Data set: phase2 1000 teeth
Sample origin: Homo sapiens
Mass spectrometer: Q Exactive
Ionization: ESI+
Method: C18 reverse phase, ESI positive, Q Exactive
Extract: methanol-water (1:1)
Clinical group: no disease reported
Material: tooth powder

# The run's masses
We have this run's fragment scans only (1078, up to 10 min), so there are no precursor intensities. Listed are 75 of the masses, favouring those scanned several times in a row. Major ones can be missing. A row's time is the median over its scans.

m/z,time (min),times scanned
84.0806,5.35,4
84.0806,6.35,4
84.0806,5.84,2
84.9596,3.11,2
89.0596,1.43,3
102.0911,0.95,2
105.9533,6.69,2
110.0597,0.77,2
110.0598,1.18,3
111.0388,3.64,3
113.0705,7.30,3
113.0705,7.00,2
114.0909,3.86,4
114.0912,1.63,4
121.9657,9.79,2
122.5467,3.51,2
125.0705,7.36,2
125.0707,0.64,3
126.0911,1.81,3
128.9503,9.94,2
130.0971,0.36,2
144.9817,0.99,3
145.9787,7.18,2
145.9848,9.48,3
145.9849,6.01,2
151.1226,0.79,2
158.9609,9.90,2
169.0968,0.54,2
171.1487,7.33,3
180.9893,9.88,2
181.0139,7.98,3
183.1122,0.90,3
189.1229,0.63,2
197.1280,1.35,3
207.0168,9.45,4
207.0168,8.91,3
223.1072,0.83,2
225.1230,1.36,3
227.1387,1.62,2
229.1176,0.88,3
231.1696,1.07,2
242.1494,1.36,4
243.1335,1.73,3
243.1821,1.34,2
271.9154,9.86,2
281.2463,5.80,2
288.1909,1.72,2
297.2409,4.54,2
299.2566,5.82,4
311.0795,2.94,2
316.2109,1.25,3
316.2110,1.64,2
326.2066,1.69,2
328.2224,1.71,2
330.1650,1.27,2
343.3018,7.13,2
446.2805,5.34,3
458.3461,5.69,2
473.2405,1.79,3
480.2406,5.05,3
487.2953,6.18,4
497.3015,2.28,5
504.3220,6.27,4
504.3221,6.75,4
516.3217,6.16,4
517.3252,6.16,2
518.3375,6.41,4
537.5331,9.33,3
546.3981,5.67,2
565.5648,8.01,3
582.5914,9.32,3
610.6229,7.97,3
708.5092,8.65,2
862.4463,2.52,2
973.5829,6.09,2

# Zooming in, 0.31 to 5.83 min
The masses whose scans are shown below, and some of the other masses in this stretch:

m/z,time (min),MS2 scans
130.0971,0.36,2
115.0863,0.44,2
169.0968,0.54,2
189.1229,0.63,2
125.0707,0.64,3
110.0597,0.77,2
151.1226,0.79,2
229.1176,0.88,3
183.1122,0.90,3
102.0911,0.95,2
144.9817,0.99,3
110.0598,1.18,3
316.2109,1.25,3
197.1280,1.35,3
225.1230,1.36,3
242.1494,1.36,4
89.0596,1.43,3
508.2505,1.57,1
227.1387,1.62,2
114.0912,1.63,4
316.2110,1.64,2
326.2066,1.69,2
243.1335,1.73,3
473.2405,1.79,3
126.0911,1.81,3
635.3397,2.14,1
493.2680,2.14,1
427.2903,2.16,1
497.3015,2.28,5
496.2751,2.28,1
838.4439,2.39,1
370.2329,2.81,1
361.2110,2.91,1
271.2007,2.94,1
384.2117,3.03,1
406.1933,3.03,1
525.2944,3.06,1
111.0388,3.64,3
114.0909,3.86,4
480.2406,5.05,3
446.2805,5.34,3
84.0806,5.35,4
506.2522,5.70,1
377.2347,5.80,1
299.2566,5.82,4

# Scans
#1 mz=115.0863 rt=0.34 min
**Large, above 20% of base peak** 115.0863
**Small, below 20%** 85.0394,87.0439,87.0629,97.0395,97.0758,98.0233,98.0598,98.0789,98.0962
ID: C5H11N2O+; most likely C5H10N2O as [M+H]+. No structure assigned. Confidence 0.90.
Peak formulas, by exact mass:
115.0863: C5H11N2O+ precursor
98.0598: C5H8NO+
97.0758: C5H9N2+
85.0394: C3H5N2O+
Ranked candidates for C5H10N2O [M+H]+:
3-aminopiperidin-2-one, NC1CCCNC1=O (0.22)
not listed (0.78)

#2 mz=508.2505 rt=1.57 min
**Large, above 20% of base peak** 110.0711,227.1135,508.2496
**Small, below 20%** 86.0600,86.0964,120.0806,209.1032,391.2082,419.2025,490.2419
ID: C22H34N7O7+; most likely C22H33N7O7 as [M+H]+. No structure assigned. Confidence 0.94.
Peak formulas, by exact mass:
508.2496: C22H34N7O7+ precursor
419.2025: C19H27N6O5+
391.2082: C18H27N6O4+
227.1135: C9H15N4O3+
209.1032: C9H13N4O2+
120.0806: C8H10N+
110.0711: C5H8N3+
86.0964: C5H12N+
86.0600: C4H8NO+
Ranked candidates for C22H33N7O7 [M+H]+:
CCC(C)C(NC(=O)CNC(=O)C1CCC(=O)N1)C(=O)NC(Cc1cnc[nH]1)C(=O)NC(C)C(=O)O (in silico) (0.21)
not listed (0.79)

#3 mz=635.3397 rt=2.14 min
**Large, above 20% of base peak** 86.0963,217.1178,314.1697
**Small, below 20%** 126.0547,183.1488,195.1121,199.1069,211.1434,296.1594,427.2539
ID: C30H47N6O9+; most likely C30H46N6O9 as [M+H]+. No structure assigned. Confidence 0.94.
Peak formulas, by exact mass:
427.2539: C20H35N4O6+
314.1697: C14H24N3O5+
296.1594: C14H22N3O4+
217.1178: C9H17N2O4+
211.1434: C11H19N2O2+
199.1069: C9H15N2O3+
195.1121: C10H15N2O2+
183.1488: C10H19N2O+
126.0547: C6H8NO2+
86.0963: C5H12N+
Ranked candidates for C30H46N6O9 [M+H]+:
CC(C)CC(NC(=O)C1CCCN1C(=O)C1CCC(=O)N1)C(=O)N1CCCC1C(=O)N1CCCC1C(=O)NC(C(=O)O)C(C)O (in silico) (0.13)
CCC(C)C(NC(=O)C1CCCN1C(=O)C1CCC(=O)N1)C(=O)N1CCCC1C(=O)N1CCCC1C(=O)NC(C(=O)O)C(C)O (in silico) (0.03)
not listed (0.84)

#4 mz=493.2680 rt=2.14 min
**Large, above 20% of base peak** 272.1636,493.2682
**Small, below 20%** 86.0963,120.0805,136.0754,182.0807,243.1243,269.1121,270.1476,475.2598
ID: C29H37N2O5+; most likely C29H36N2O5 as [M+H]+. No structure assigned. Confidence 0.84.
Peak formulas, by exact mass:
493.2682: C29H37N2O5+ precursor
475.2598: C29H35N2O4+
272.1636: C17H22NO2+
270.1476: C17H20NO2+
269.1121: C12H17N2O5+
182.0807: C9H12NO3+
136.0754: C8H10NO+
120.0805: C8H10N+
86.0963: C5H12N+
Ranked candidates for C29H36N2O5 [M+H]+:
CCC1C[N+]2([O-])CCc3cc(OC)c(OC)cc3C2CC1Cc1nccc2cc(OC)c(OC)cc12 (in silico) (0.13)
CCC1CN2CCc3cc(OC)c(OC)cc3C2CC1Cc1c2cc(OC)c(OC)cc2cc[n+]1[O-] (in silico) (0.05)
not listed (0.82)

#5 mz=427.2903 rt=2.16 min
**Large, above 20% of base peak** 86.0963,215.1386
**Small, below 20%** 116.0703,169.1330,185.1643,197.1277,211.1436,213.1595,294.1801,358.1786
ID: C21H39N4O5+; most likely C21H38N4O5 as [M+H]+. No structure assigned. Confidence 0.96. Likely class: Polypeptides.
Peak formulas, by exact mass:
294.1801: C15H24N3O3+
215.1386: C10H19N2O3+
213.1595: C11H21N2O2+
211.1436: C11H19N2O2+
197.1277: C10H17N2O2+
185.1643: C10H21N2O+
169.1330: C9H17N2O+
116.0703: C5H10NO2+
86.0963: C5H12N+

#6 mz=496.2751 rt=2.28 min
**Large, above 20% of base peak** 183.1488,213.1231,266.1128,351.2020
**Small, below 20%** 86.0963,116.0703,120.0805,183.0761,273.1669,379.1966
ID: C23H38N5O7+; most likely C23H37N5O7 as [M+H]+. No structure assigned. Confidence 0.94. Likely class: Polypeptides.
Peak formulas, by exact mass:
379.1966: C18H27N4O5+
351.2020: C17H27N4O4+
266.1128: C12H16N3O4+
213.1231: C10H17N2O3+
183.1488: C10H19N2O+
183.0761: C8H11N2O3+
120.0805: C8H10N+
116.0703: C5H10NO2+
86.0963: C5H12N+
Ranked candidates for C23H37N5O7 [M+H]+:
CCC(C)C(NC(=O)C1CCCN1C(=O)CNC(=O)C1CCC(=O)N1)C(=O)NC(C(=O)O)C(C)C (in silico) (0.15)
CC(C)CC(NC(=O)C1CCCN1C(=O)CNC(=O)C1CCC(=O)N1)C(=O)NC(C(=O)O)C(C)C (in silico) (0.04)
not listed (0.81)

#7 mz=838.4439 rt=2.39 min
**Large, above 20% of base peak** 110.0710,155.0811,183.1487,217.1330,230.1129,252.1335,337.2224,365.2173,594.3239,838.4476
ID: C41H60N9O10+; most likely C41H59N9O10 as [M+H]+. No structure assigned. Confidence 0.93. Likely class: Peptidomimetics.
Peak formulas, by exact mass:
838.4476: C41H60N9O10+ precursor
252.1335: C12H18N3O3+
230.1129: C9H16N3O4+
217.1330: C13H17N2O+
183.1487: C10H19N2O+
155.0811: C7H11N2O2+
110.0710: C5H8N3+
Ranked candidates for C41H59N9O10 [M+H]+:
CCC(C)C(NC(=O)C1CCCN1C(=O)CNC(=O)C1CCCN1C(=O)C(Cc1ccccc1)NC(=O)C1CCCN1)C(=O)N1CCCC1C(=O)NC(CC(N)=O)C(=O)O (0.45)
CC(C)CC(NC(=O)C1CCCN1C(=O)CNC(=O)C1CCCN1C(=O)C(Cc1ccccc1)NC(=O)C1CCCN1)C(=O)N1CCCC1C(=O)NC(CC(N)=O)C(=O)O (in silico) (0.04)
not listed (0.51)

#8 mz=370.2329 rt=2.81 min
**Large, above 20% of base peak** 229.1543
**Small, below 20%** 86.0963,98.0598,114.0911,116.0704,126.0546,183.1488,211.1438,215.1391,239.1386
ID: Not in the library, but it fragments like diprotin A (CCC(C)C(N)C(=O)N1CCCC1C(=O)NC(C(=O)O)C(C)CC) offset by +27.9949 = +CO. That gives C18H31N3O5 ([M+H]+). The formula is firmer than the structure.
Peak formulas, by exact mass:
239.1386: C12H19N2O3+
229.1543: C11H21N2O3+
211.1438: C11H19N2O2+
183.1488: C10H19N2O+
126.0546: C6H8NO2+
116.0704: C5H10NO2+
114.0911: C6H12NO+
98.0598: C5H8NO+
86.0963: C5H12N+

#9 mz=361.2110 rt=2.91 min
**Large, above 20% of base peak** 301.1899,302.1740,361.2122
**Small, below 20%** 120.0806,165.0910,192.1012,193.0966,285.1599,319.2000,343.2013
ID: C20H29N2O4+; most likely C20H28N2O4 as [M+H]+. No structure assigned. Confidence 0.93.
Peak formulas, by exact mass:
361.2122: C20H29N2O4+ precursor
343.2013: C20H27N2O3+
319.2000: C18H27N2O3+
302.1740: C18H24NO3+
301.1899: C18H25N2O2+
193.0966: C10H13N2O2+

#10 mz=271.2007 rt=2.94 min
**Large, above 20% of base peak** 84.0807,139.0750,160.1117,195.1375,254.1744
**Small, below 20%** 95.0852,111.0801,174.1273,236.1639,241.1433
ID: Composition C14H27N2O3+; not identified further. Confidence 0.93.
Peak formulas, by exact mass:
254.1744: C14H24NO3+
236.1639: C14H22NO2+
195.1375: C12H19O2+
174.1273: C12H16N+
160.1117: C11H14N+
139.0750: C8H11O2+
111.0801: C7H11O+
95.0852: C7H11+
84.0807: C5H10N+

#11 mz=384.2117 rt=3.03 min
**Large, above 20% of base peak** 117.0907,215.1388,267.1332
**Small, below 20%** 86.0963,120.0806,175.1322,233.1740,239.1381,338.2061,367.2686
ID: C18H30N3O6+; most likely C18H29N3O6 as [M+H]+. No structure assigned. Confidence 0.95.
Peak formulas, by exact mass:
338.2061: C17H28N3O4+
267.1332: C13H19N2O4+
215.1388: C10H19N2O3+
175.1322: C9H19O3+
120.0806: C8H10N+
117.0907: C6H13O2+
86.0963: C5H12N+

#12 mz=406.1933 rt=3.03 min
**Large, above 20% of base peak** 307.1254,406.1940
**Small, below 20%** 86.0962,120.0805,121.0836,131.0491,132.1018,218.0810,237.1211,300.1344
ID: Comes out with scan 11, and together they fit one molecule, C18H29N3O6, as [M+H]+ there and [M+Na]+ here. So this ion is probably C18H29N3NaO6+.
Peak formulas, by exact mass:
406.1940: C18H29N3NaO6+ precursor
307.1254: C13H20N2NaO5+
131.0491: C9H7O+
120.0805: C8H10N+
86.0962: C5H12N+

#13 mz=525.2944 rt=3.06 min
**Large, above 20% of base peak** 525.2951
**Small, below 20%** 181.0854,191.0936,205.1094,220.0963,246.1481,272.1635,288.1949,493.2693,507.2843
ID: C30H41N2O6+; most likely C30H40N2O6 as [M+H]+. No structure assigned. Confidence 0.80.
Peak formulas, by exact mass:
525.2951: C30H41N2O6+ precursor
507.2843: C30H39N2O5+
493.2693: C29H37N2O5+
288.1949: C18H26NO2+
272.1635: C17H22NO2+
246.1481: C15H20NO2+
220.0963: C12H14NO3+
205.1094: C12H15NO2+•
191.0936: C11H13NO2+•
181.0854: C10H13O3+

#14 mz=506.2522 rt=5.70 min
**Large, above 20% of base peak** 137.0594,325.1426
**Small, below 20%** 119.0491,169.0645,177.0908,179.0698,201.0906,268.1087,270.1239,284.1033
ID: C30H36NO6+; most likely C30H32O6 as [M+NH4]+. No structure assigned. Confidence 0.94.
Peak formulas, by exact mass:
325.1426: C20H21O4+
284.1033: C17H16O4+•
201.0906: C13H13O2+
179.0698: C10H11O3+
177.0908: C11H13O2+
169.0645: C12H9O+
137.0594: C8H9O2+
119.0491: C8H7O+
Ranked candidates for C30H32O6 [M+NH4]+:
C=CCc1ccc(OCC2c3cc(CC=C)cc(OC)c3OC2c2ccc(O)c(OC)c2)c(OC)c1 (0.15)
not listed (0.85)

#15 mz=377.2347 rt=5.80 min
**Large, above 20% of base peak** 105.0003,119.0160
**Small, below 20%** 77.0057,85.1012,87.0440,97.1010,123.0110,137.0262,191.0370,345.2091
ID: C19H37O5S+; most likely C19H36O5S as [M+H]+. No structure assigned. Confidence 0.92. Likely class: Carboxylic acids and derivatives.
Peak formulas, by exact mass:
191.0370: C7H11O4S+
137.0262: C4H9O3S+
119.0160: C4H7O2S+
105.0003: C3H5O2S+
87.0440: C4H7O2+
85.1012: C6H13+
77.0057: C2H5OS+

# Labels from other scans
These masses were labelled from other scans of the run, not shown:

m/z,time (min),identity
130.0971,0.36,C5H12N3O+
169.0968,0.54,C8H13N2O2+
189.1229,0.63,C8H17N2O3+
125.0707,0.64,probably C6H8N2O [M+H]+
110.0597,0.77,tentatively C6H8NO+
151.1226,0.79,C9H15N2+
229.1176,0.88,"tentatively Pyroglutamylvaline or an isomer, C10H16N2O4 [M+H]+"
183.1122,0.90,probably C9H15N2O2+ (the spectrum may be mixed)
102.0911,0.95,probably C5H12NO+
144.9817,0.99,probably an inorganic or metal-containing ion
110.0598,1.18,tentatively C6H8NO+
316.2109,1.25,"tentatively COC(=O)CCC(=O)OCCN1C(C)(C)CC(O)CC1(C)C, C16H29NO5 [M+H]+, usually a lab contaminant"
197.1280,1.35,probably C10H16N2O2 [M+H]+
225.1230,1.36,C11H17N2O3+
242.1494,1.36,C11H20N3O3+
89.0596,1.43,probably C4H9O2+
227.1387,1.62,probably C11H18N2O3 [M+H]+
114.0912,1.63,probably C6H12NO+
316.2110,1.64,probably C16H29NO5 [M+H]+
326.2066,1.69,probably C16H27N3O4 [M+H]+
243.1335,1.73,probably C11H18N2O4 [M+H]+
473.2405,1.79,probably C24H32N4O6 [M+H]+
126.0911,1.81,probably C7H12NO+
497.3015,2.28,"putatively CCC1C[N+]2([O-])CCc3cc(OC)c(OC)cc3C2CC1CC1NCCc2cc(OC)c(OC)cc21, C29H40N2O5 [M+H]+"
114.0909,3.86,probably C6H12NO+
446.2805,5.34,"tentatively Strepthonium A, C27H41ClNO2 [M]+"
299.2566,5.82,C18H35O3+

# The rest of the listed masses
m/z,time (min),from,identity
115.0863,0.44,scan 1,probably C5H10N2O [M+H]+
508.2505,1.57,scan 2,probably C22H33N7O7 [M+H]+
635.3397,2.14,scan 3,probably C30H46N6O9 [M+H]+
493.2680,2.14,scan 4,probably C29H36N2O5 [M+H]+
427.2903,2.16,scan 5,probably C21H38N4O5 [M+H]+
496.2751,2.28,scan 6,probably C23H37N5O7 [M+H]+
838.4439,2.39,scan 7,probably C41H59N9O10 [M+H]+
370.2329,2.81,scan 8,probably C18H31N3O5 [M+H]+
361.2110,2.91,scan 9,probably C20H28N2O4 [M+H]+
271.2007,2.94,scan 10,C14H27N2O3+
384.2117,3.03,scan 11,probably C18H29N3O6 [M+H]+
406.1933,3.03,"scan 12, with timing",probably [M+Na]+ of the molecule that gives 384.2117 (C18H29N3O6)
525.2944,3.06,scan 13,probably C30H40N2O6 [M+H]+
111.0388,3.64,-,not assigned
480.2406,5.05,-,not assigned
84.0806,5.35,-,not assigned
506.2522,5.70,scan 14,probably C30H32O6 [M+NH4]+
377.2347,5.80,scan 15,probably C19H36O5S [M+H]+

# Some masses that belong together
- At 3.03 min, 2 masses probably come from one molecule, C18H29N3O6: 384.2117 [M+H]+ and 406.1933 [M+Na]+.